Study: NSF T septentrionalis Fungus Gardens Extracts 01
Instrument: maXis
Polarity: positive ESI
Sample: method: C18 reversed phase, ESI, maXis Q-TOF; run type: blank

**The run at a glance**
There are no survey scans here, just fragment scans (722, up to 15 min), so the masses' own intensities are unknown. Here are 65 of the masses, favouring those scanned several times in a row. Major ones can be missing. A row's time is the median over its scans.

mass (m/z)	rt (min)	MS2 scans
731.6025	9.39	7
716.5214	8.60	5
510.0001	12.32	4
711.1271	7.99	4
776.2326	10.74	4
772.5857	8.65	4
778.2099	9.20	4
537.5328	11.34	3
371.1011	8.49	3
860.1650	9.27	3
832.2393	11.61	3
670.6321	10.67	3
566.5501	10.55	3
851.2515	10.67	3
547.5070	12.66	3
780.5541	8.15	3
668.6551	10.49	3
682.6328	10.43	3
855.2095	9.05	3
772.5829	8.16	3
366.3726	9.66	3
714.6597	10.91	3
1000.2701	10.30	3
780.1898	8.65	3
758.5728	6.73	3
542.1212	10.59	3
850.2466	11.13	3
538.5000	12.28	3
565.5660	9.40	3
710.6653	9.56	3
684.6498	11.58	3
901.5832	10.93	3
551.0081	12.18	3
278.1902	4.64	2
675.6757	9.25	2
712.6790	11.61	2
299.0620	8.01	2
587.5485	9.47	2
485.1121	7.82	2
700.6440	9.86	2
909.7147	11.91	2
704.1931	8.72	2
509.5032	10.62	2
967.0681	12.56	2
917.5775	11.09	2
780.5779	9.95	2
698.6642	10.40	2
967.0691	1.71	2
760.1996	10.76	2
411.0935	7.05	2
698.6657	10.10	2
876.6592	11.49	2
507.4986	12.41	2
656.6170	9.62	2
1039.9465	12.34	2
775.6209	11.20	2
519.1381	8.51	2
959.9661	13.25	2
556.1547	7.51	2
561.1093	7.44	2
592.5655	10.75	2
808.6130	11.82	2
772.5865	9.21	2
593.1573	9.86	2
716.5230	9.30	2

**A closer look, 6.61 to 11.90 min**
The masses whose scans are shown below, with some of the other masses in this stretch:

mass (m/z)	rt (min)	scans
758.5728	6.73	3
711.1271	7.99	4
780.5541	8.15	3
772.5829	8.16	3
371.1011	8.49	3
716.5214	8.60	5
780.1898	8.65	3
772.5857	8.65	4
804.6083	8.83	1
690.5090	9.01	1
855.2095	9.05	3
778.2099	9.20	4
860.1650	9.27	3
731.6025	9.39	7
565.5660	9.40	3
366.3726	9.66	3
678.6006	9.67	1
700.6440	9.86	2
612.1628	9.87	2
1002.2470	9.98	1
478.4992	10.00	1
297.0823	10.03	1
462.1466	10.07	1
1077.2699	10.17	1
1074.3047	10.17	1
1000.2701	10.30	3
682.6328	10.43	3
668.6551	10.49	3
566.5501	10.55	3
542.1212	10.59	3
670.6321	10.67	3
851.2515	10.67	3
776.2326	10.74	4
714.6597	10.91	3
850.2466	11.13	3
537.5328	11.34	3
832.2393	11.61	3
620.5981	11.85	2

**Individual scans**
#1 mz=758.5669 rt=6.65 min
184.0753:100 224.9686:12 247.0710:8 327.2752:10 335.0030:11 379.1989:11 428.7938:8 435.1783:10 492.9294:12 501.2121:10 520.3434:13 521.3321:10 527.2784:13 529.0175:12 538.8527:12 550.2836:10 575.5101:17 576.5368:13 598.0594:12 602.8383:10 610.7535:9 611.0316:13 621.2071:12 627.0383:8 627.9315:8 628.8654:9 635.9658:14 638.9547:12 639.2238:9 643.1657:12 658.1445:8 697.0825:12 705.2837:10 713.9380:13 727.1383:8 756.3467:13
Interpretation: Ion C42H81NO8P+, likely [M+H]+ of C42H80NO8P; structure open. Much of the strong signal is not assigned to this ion.

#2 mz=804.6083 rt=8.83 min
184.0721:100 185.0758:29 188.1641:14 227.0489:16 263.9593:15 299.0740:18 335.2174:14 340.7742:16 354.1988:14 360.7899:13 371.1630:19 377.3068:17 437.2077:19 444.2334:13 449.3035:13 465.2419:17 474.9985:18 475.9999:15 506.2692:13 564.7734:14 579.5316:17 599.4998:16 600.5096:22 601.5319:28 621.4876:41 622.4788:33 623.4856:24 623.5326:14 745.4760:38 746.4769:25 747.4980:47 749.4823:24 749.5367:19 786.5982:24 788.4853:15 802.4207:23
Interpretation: Losses from the precursor: H2O to 786.5982, C8H13NO5 to 601.5319. Formula: undetermined. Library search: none.

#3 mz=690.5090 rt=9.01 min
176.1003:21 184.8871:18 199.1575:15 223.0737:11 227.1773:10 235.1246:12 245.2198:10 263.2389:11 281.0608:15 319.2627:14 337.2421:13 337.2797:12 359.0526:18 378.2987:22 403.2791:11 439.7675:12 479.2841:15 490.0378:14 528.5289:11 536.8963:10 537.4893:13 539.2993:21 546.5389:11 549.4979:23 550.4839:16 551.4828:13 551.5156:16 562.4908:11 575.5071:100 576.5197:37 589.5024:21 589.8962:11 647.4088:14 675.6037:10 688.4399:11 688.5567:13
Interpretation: Ion formula probably C37H73NO8P+. This scan alone may not settle the call.

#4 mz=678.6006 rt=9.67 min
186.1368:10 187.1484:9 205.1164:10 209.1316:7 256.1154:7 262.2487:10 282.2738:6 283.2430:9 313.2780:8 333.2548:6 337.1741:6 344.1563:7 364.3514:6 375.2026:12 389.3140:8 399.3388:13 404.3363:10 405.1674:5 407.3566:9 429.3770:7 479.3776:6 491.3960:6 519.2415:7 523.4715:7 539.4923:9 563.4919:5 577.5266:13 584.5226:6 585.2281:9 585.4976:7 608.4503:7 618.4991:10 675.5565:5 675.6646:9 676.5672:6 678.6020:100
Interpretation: The ion is C40H81NNaO5+. This ion alone may not settle the call.

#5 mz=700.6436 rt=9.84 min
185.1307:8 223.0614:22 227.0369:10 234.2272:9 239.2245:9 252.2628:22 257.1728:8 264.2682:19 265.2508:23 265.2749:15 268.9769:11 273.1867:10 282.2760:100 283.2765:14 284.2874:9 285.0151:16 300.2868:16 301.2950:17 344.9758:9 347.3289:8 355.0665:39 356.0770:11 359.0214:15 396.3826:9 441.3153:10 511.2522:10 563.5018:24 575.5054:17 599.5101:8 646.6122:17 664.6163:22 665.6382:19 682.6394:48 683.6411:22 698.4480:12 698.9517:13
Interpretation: The ion is C42H86NO6+. Much of the strong signal is not assigned to this ion.

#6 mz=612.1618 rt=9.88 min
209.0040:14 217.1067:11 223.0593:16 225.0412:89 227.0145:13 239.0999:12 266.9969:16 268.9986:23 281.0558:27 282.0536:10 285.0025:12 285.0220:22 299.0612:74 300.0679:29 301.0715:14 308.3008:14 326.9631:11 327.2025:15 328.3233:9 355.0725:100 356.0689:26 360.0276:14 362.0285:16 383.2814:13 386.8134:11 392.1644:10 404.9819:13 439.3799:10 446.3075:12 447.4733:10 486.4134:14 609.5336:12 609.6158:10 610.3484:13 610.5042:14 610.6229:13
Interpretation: Likely siloxane background ion. This scan alone may not settle the call.

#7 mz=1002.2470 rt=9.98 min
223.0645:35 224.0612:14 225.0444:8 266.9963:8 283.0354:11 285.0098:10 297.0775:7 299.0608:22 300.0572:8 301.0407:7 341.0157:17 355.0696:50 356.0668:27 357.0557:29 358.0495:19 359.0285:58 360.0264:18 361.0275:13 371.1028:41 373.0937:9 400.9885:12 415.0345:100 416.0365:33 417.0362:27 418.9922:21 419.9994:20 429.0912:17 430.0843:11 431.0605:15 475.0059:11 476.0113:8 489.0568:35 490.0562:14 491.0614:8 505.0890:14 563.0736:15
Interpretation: Likely siloxane background ion.

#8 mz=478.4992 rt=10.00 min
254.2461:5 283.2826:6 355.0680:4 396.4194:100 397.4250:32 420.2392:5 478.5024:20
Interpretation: Ion formula probably C32H64NO+. This scan alone may not settle the call.
Annotated peaks: 396.4194 C26H54NO+ (C6H10 lost); 478.5024 C32H64NO+ (precursor)

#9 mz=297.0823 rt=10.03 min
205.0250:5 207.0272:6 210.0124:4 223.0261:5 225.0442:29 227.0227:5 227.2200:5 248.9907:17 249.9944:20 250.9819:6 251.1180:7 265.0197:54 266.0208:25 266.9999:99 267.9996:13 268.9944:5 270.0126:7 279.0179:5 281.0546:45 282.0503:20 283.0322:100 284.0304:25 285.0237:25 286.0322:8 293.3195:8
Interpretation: Likely siloxane background ion. This scan alone may not settle the call.

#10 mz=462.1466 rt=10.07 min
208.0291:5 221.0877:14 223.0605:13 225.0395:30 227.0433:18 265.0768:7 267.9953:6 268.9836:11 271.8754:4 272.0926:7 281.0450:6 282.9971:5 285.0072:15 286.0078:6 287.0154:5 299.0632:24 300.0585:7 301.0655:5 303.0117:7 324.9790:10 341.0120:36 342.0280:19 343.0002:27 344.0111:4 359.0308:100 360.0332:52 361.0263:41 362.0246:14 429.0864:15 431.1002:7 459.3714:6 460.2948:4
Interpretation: Likely siloxane background ion.

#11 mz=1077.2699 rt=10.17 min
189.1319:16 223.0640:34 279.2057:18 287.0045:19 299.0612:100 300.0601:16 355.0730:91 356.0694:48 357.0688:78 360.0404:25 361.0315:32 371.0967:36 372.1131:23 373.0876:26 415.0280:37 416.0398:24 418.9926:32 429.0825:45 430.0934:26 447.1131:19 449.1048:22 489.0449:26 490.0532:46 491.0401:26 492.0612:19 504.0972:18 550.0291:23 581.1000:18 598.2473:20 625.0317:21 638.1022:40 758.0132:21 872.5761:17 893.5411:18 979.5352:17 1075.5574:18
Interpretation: Ion formula probably C48H53O28+.
Annotated peaks: 287.0045 C10H7O10+; 299.0612 C9H15O11+; 371.0967 C16H19O10+; 372.1131 C27H16O2+•; 415.0280 C19H11O11+; 429.0825 C21H17O10+; 430.0934 C14H22O15+•; 447.1131 C18H23O13+; 489.0449 C25H13O11+; 490.0532 C25H14O11+•; 625.0317 C24H17O20+

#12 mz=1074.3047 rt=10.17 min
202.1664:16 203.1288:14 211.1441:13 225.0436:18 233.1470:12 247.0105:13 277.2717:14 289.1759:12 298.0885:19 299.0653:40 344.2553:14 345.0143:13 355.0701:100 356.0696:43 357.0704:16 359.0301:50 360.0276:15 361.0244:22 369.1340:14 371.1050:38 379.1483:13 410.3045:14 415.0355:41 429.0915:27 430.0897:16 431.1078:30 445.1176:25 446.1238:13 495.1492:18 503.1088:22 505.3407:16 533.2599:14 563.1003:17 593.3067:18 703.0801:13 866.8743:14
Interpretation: Likely siloxane background ion. This scan alone may not settle the call.

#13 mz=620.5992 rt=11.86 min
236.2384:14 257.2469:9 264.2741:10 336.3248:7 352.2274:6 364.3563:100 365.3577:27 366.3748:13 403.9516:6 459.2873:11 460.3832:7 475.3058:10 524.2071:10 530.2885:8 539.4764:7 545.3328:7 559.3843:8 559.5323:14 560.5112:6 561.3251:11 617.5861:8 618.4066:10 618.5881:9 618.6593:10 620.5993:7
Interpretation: Candidate ion formulas, none certain: C40H78NO3+, score 0.16. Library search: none.

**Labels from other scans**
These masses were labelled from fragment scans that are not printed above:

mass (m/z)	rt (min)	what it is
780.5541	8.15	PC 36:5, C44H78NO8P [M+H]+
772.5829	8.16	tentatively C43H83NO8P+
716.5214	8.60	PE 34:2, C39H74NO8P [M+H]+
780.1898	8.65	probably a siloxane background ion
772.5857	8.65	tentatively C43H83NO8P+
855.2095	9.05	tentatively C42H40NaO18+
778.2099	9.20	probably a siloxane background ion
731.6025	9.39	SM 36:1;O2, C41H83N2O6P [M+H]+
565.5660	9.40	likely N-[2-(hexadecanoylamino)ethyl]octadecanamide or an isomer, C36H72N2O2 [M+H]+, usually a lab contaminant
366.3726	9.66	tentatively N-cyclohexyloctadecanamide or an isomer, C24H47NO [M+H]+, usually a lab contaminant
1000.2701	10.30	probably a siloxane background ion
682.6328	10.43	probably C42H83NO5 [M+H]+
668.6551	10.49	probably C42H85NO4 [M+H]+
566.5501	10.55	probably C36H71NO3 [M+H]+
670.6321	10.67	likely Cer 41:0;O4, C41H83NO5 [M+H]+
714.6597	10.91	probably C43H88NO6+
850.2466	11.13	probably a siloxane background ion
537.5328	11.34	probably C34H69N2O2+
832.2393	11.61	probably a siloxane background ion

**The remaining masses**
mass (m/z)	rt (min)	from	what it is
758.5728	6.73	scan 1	probably C42H80NO8P [M+H]+ (the spectrum may be mixed)
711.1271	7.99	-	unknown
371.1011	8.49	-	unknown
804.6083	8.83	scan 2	unknown
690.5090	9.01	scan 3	tentatively C37H73NO8P+
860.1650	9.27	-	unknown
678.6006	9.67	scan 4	probably C40H81NNaO5+
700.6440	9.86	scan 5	probably C42H86NO6+ (the spectrum may be mixed)
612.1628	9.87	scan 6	probably a siloxane background ion
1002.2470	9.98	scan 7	probably a siloxane background ion
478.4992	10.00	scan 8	tentatively C32H64NO+
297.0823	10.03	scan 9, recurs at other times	probably a siloxane background ion (perhaps background, or a peak's tail)
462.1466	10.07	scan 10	probably a siloxane background ion
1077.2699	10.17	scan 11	tentatively C48H53O28+
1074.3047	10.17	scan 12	probably a siloxane background ion
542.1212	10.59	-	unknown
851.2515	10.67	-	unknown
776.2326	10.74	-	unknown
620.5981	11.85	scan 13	unknown